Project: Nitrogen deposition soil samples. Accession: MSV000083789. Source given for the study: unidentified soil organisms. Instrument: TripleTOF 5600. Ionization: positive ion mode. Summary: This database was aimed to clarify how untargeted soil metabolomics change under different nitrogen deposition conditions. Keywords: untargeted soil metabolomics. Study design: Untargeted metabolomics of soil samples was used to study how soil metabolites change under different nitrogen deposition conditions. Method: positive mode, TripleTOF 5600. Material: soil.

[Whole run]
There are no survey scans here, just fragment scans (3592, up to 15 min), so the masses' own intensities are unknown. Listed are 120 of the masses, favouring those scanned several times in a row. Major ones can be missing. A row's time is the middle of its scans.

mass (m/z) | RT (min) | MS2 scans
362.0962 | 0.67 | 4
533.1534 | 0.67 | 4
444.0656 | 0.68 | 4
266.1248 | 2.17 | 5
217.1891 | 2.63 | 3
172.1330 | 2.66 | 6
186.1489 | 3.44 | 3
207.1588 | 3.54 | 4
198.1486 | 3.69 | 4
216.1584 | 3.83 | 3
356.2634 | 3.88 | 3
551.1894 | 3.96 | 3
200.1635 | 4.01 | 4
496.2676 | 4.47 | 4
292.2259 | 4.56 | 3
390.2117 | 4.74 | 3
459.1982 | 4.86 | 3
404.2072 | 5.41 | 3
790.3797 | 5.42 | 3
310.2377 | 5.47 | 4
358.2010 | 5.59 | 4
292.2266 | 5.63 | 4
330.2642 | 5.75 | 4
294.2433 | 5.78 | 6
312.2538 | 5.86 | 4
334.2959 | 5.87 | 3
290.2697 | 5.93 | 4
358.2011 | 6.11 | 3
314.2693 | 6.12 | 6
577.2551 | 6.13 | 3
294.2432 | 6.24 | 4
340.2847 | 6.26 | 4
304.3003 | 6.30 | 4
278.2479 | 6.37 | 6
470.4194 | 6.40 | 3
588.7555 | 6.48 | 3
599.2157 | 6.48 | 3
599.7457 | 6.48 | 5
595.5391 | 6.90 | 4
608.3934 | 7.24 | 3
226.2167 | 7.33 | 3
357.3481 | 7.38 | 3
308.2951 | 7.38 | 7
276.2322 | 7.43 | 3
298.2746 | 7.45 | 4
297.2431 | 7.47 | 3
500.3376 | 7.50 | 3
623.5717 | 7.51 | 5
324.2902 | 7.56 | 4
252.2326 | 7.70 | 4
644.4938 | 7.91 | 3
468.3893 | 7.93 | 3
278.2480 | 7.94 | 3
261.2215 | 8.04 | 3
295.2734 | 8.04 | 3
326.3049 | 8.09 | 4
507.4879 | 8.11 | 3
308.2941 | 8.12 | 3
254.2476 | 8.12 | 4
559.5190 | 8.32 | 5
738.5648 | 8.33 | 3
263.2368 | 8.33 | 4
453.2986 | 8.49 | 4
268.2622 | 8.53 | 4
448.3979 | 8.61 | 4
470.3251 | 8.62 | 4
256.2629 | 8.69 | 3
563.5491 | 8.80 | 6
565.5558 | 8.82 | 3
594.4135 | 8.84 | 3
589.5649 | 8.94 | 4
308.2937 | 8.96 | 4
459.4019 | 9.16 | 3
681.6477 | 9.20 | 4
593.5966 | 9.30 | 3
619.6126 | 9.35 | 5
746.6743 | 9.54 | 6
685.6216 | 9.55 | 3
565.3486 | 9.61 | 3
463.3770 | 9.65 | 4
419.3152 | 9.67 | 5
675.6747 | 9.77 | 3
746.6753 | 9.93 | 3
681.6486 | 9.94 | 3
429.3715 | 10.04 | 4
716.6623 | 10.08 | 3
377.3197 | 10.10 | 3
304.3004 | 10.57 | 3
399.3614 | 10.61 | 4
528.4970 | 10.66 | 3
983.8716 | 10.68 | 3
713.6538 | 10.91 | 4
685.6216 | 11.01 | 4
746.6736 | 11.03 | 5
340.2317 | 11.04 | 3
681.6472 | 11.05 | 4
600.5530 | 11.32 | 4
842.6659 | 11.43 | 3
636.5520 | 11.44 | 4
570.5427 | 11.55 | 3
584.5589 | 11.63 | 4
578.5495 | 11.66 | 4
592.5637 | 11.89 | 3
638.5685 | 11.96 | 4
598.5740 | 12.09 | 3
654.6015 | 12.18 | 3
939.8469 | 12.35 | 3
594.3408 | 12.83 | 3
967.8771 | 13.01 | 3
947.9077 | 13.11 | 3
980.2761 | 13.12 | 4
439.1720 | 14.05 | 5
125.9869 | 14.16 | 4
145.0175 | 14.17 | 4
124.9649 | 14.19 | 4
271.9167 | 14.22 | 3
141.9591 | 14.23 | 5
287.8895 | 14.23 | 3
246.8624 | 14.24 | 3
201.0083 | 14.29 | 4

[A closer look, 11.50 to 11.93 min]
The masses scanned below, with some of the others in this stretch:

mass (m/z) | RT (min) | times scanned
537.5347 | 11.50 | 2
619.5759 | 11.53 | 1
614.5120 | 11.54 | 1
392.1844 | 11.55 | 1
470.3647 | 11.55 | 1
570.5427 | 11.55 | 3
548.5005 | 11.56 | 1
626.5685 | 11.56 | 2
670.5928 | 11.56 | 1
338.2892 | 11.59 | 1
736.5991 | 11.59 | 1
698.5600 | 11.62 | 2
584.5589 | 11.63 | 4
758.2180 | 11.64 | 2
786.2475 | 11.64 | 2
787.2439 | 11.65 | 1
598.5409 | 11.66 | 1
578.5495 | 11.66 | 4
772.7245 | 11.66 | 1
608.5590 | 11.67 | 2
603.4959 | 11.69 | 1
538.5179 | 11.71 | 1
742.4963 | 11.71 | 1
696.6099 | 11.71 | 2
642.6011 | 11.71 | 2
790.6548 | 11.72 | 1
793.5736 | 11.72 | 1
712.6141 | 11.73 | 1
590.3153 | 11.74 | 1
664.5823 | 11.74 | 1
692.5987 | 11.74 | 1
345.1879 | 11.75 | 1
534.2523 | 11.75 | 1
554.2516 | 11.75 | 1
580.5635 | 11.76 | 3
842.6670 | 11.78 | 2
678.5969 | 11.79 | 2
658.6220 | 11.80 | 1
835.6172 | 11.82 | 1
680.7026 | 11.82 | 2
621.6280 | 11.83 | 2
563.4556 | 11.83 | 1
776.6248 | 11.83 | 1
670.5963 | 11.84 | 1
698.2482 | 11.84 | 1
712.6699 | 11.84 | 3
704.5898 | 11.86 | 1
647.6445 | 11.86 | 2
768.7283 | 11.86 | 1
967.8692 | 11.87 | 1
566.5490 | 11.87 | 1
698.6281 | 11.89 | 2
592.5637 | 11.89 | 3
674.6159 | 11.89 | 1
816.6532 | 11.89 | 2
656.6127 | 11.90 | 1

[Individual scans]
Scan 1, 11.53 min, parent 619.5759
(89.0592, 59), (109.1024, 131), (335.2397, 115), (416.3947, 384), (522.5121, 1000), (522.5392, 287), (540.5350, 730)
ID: A weak lead: Cer 37:2;O2, C37H71NO3, [M+CH3CN+H]+. This ion alone may not settle the call.
Annotated peaks:
- 109.1024 = C8H13+
- 540.5350 = C34H70NO3+ (loss of C5H5N)

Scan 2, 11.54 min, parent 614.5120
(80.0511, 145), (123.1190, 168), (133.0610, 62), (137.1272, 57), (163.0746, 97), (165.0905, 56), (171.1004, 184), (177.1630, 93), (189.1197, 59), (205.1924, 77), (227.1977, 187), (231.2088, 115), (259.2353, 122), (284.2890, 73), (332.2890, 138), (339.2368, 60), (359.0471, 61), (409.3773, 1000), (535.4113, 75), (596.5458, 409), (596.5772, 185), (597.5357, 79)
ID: Ion formula probably C39H68NO4+. Much of the strong signal is not assigned to this ion.

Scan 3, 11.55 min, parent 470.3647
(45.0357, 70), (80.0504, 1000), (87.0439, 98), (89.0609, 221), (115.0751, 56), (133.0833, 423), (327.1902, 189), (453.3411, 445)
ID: Mass differences fit NH3 to 453.3411. Small ions: 89.0609 C4H9O2+, 87.0439 C4H7O2+, 80.0504 C5H6N+.

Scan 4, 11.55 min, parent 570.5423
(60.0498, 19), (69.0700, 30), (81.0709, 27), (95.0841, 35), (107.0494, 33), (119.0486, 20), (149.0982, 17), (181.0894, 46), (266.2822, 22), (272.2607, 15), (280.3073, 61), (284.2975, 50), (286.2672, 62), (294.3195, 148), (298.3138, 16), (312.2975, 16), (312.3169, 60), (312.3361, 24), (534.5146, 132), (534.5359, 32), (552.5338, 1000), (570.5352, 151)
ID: A weak lead: Cer 35:0;O3, C35H71NO4, [M+H]+.
Annotated peaks:
- 284.2975 = C18H38NO+
- 552.5338 = C35H70NO3+ (loss of H2O)

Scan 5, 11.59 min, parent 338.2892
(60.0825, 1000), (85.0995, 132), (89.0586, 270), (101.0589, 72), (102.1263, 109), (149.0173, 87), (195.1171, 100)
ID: Small ions: 102.1263 C6H16N+, 89.0586 C4H9O2+.

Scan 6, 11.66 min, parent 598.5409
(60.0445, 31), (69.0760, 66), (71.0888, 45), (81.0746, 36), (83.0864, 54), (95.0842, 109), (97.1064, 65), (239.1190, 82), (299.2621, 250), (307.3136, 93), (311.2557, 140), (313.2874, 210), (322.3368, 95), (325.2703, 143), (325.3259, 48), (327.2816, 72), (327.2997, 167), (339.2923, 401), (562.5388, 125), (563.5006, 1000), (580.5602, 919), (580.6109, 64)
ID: Composition C36H72NO5+; not identified further. Class: Glycerolipids. This scan alone may not settle the call.
Annotated peaks:
- 83.0864 = C6H11+
- 95.0842 = C7H11+
- 311.2557 = C19H35O3+
- 313.2874 = C23H37+
- 339.2923 = C21H39O3+
- 563.5006 = C36H67O4+ (loss of H2O + NH3)

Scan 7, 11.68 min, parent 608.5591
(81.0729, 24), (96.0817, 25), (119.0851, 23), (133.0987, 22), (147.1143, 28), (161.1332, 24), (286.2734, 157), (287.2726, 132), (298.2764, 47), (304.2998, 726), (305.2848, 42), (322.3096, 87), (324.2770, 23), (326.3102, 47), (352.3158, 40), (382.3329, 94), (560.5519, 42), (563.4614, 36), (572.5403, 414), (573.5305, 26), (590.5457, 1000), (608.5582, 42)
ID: Composition C38H74NO4+; not identified further.
Annotated peaks:
- 286.2734 = C17H36NO2+
- 287.2726 = C21H35+
- 298.2764 = C18H36NO2+
- 304.2998 = C21H38N+
- 305.2848 = C21H37O+
- 322.3096 = C21H40NO+
- 382.3329 = C23H44NO3+
- 572.5403 = C38H70NO2+ (loss of 2 H2O)
- 590.5457 = C38H72NO3+ (loss of H2O)
- 608.5582 = C38H74NO4+ (precursor)

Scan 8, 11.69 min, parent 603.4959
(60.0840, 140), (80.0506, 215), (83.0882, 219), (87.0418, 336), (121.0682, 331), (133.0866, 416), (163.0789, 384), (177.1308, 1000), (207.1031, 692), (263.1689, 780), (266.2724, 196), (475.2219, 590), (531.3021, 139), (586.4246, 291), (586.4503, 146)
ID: Composition C36H68NaO5+; not identified further. This ion alone may not settle the call.

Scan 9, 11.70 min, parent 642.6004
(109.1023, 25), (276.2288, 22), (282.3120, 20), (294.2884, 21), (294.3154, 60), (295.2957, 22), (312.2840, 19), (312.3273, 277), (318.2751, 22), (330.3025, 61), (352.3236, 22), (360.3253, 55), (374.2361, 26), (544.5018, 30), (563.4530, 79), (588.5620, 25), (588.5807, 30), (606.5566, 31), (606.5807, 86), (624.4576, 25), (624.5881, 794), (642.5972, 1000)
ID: Lipid Cer 39:0;O4 (C39H79NO5, [M+H]+); chains and positions are not fixed.
Annotated peaks:
- 294.3154 = C20H40N+
- 312.3273 = C20H42NO+
- 330.3025 = C19H40NO3+
- 606.5807 = C39H76NO3+ (loss of 2 H2O)
- 624.5881 = C39H78NO4+ (loss of H2O)
- 642.5972 = C39H80NO5+ (precursor)

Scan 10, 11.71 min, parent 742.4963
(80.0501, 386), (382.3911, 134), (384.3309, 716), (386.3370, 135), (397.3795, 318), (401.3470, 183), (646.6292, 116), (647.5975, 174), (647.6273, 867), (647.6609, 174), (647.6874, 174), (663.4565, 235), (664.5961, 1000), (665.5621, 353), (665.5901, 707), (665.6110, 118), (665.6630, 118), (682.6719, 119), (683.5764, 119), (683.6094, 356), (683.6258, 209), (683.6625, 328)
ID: Small ions: 80.0501 C5H6N+.

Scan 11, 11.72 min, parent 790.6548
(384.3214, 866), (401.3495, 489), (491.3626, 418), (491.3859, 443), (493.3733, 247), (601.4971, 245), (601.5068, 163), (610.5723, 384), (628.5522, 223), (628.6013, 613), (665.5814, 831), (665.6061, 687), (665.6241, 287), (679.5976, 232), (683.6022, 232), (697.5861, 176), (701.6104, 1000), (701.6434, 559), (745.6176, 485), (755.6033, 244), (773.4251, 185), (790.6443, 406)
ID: Mass differences fit C6H10O5 to 628.6013.

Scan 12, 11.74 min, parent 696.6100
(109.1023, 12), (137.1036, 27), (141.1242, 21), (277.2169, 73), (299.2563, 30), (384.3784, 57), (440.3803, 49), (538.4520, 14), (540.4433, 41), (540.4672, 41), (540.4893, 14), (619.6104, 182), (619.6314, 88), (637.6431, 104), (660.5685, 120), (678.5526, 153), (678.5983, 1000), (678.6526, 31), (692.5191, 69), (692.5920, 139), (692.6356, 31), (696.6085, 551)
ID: Ion formula probably C42H82NO6+. This scan alone may not settle the call.
Annotated peaks:
- 277.2169 = C18H29O2+
- 540.4672 = C32H62NO5+
- 678.5983 = C42H80NO5+ (loss of H2O)
- 696.6085 = C42H82NO6+ (precursor)

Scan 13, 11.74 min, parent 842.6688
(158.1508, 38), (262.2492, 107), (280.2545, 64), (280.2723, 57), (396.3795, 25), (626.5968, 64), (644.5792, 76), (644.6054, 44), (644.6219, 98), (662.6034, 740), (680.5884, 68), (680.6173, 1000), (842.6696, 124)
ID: A weak lead: HexCer 42:2;O4, C48H91NO10, [M+H]+.
Annotated peaks:
- 644.5792 = C38H78NO6+
- 644.6219 = C39H82NO5+
- 662.6034 = C42H80NO4+
- 680.5884 = C41H78NO6+
- 680.6173 = C42H82NO5+
- 842.6696 = C48H92NO10+ (precursor)

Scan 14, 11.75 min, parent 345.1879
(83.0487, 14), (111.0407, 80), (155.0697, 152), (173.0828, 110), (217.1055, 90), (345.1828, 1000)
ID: No confident match or formula.

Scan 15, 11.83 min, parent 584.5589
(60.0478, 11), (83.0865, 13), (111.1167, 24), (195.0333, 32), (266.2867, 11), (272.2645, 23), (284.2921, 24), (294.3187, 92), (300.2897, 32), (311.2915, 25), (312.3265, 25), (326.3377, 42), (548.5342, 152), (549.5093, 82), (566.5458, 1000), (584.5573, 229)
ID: Ion formula probably C36H74NO4+. This ion alone may not settle the call.
Annotated peaks:
- 566.5458 = C36H72NO3+ (loss of H2O)
- 584.5573 = C36H74NO4+ (precursor)

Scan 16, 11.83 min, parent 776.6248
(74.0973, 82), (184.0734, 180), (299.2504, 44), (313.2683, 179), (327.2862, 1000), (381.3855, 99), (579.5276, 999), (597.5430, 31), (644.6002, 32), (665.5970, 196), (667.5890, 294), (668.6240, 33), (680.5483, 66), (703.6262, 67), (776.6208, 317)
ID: Formula only (level 4): ion C43H86NO10+; adduct uncertain.
Annotated peaks:
- 74.0973 = C4H12N+
- 667.5890 = C41H79O6+
- 680.5483 = C40H74NO7+
- 776.6208 = C43H86NO10+ (precursor)

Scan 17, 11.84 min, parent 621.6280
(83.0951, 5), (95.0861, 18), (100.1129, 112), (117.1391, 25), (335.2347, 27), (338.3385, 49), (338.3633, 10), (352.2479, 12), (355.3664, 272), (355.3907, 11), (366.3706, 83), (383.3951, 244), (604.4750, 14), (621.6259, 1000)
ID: Likely formula C40H80N2O2 ([M+H]+, ion C40H81N2O2+). Class: Fatty Acyls.
Structure candidates for C40H80N2O2 [M+H]+, most likely first:
- CCCCCCCCCCCCCCCCCC(=O)NCCCCCCNC(=O)CCCCCCCCCCCCCCC (in silico) 19%
- N-[(5R)-5-(hexadecanoylamino)hexyl]octadecanamide, CCCCCCCCCCCCCCCCCC(=O)NCCCCC(C)NC(=O)CCCCCCCCCCCCCCC 7%
- N-[(2R)-6-(hexadecanoylamino)hexan-2-yl]octadecanamide, CCCCCCCCCCCCCCCCCC(=O)NC(C)CCCCNC(=O)CCCCCCCCCCCCCCC 4%
- none of these 70%
Annotated peaks:
- 95.0861 = C7H11+
- 100.1129 = C6H14N+
- 117.1391 = C6H17N2+
- 355.3664 = C22H47N2O+
- 366.3706 = C24H48NO+
- 621.6259 = C40H81N2O2+ (precursor)

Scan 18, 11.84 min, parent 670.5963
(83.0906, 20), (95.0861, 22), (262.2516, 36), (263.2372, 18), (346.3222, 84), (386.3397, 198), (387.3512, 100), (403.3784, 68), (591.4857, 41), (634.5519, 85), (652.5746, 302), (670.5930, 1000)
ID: Ion formula probably C40H80NO6+. This scan alone may not settle the call.
Annotated peaks:
- 95.0861 = C7H11+
- 262.2516 = C18H32N+
- 263.2372 = C18H31O+
- 403.3784 = C24H51O4+
- 670.5930 = C40H80NO6+ (precursor)

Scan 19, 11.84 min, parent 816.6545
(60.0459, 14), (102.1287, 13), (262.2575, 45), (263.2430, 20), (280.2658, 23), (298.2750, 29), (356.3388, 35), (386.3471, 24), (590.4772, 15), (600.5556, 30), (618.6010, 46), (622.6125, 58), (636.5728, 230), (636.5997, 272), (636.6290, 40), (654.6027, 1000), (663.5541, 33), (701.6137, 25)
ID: A weak lead: HexCer 40:1;O4, C46H89NO10, [M+H]+.
Annotated peaks:
- 618.6010 = C44H76N+
- 622.6125 = C40H80NO3+
- 636.5728 = C43H74NO2+
- 654.6027 = C40H80NO5+

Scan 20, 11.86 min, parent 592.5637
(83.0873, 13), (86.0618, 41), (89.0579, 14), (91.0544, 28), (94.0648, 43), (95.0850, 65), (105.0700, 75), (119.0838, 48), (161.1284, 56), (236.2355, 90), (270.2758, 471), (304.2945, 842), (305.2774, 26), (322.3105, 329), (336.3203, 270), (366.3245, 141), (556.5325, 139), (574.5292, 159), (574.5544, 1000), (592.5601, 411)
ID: Composition C38H74NO3+; not identified further. This scan alone may not settle the call.

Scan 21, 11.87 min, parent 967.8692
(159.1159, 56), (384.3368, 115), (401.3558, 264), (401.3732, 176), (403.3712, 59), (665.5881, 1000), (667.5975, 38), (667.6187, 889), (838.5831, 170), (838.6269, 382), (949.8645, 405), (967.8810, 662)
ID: Ion formula probably C63H115O6+.
Annotated peaks:
- 159.1159 = C12H15+
- 665.5881 = C45H77O3+
- 667.6187 = C42H83O5+
- 949.8645 = C63H113O5+ (loss of H2O)

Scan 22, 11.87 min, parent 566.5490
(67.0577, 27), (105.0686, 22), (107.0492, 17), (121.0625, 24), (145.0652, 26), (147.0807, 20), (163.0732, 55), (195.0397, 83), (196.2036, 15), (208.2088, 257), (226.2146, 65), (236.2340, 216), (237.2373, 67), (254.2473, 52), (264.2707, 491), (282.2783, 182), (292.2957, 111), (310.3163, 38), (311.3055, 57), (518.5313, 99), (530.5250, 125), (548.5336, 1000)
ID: Lipid: Cer 18:1;O2/18:0 (C36H71NO3, [M+H]+).
Annotated peaks:
- 226.2146 = C14H28NO+
- 254.2473 = C16H32NO+
- 264.2707 = C18H34N+
- 282.2783 = C18H36NO+
- 518.5313 = C35H68NO+ (loss of CH4O2)
- 530.5250 = C36H68NO+ (loss of 2 H2O)

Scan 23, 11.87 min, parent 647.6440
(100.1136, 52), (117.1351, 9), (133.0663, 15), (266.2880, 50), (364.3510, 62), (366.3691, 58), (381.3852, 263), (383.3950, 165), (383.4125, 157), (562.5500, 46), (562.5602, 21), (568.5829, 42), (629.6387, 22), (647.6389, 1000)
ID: Likely formula C42H82N2O2 ([M+H]+, ion C42H83N2O2+). Class: Fatty Acyls.
Structure candidates for C42H82N2O2 [M+H]+, most likely first:
- CCCCCCCCC=CCCCCCCCC(=O)NCCCCC(C)NC(=O)CCCCCCCCCCCCCCCCC 20%
- CCCCCCCCC=CCCCCCCCC(=O)NCCCCCCNC(=O)CCCCCCCCCCCCCCCCC (in silico) 13%
- none of these 67%
Annotated peaks:
- 100.1136 = C6H14N+
- 133.0663 = C9H9O+
- 381.3852 = C24H49N2O+
- 562.5602 = C37H72NO2+ (loss of C5H11N)
- 568.5829 = C40H74N+
- 629.6387 = C42H81N2O+ (loss of H2O)
- 647.6389 = C42H83N2O2+ (precursor)

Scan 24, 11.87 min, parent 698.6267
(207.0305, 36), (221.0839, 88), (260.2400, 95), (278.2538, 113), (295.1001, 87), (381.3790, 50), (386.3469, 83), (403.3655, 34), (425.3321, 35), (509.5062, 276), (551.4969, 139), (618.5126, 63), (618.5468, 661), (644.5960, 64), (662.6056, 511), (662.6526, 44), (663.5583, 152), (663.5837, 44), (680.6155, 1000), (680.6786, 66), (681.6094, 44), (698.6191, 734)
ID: Mass differences fit H2O to 680.6155, 2 H2O to 662.6056.

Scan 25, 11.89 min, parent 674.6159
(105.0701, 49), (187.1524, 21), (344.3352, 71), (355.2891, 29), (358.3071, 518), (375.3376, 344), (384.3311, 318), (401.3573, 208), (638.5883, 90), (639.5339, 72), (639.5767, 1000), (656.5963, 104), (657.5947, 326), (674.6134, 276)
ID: Mass differences fit NH3 to 657.5947, H2O + NH3 to 639.5767.

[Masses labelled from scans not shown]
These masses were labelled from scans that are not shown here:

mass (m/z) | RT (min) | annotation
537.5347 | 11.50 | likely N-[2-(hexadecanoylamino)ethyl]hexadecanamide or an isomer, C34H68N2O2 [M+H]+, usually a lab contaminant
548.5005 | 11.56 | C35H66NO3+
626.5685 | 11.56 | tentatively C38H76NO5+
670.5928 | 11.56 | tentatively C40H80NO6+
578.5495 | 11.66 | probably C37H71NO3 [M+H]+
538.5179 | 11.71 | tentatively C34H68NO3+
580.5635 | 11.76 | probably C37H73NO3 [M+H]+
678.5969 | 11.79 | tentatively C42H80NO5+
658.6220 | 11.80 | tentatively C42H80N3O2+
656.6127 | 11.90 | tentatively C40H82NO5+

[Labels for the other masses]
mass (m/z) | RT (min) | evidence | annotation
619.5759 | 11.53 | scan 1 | tentatively Cer 37:2;O2, C37H71NO3 [M+CH3CN+H]+
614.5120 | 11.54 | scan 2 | tentatively C39H68NO4+ (the spectrum may be mixed)
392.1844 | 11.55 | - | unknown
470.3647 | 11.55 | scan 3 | unknown
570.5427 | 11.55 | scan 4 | tentatively Cer 35:0;O3, C35H71NO4 [M+H]+
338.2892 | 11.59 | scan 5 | unknown
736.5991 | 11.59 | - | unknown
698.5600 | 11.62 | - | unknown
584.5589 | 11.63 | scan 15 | tentatively C36H74NO4+
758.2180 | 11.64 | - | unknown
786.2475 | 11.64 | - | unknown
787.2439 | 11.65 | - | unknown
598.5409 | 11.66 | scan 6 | probably C36H72NO5+
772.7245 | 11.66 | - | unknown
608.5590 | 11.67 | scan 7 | C38H74NO4+
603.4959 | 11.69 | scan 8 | probably C36H68NaO5+
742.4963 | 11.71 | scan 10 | unknown
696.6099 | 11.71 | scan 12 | tentatively C42H82NO6+
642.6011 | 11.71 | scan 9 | Cer 39:0;O4, C39H79NO5 [M+H]+
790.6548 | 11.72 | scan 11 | unknown
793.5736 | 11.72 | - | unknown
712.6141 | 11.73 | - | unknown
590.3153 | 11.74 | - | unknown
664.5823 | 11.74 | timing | probably [M+Na]+ of the molecule that gives 642.6011 (Cer 39:0;O4)
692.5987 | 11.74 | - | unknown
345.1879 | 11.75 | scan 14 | unknown
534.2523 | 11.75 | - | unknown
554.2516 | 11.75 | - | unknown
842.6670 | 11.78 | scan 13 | tentatively HexCer 42:2;O4, C48H91NO10 [M+H]+
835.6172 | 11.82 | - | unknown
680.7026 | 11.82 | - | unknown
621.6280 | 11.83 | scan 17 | probably C40H80N2O2 [M+H]+
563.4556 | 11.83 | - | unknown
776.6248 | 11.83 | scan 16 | C43H86NO10+
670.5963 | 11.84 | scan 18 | tentatively C40H80NO6+
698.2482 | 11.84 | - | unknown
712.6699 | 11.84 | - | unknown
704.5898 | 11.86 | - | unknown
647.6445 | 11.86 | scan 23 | probably C42H82N2O2 [M+H]+
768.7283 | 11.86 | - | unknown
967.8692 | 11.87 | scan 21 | tentatively C63H115O6+
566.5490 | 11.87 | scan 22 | Cer 18:1;O2/18:0, C36H71NO3 [M+H]+
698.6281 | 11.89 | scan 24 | unknown
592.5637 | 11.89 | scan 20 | probably C38H74NO3+
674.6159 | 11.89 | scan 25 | unknown
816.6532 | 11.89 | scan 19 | tentatively HexCer 40:1;O4, C46H89NO10 [M+H]+

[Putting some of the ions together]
- At 11.71 min, 2 masses probably come from one molecule, Cer 39:0;O4 (C39H79NO5): 642.6011 [M+H]+ and 664.5823 [M+Na]+.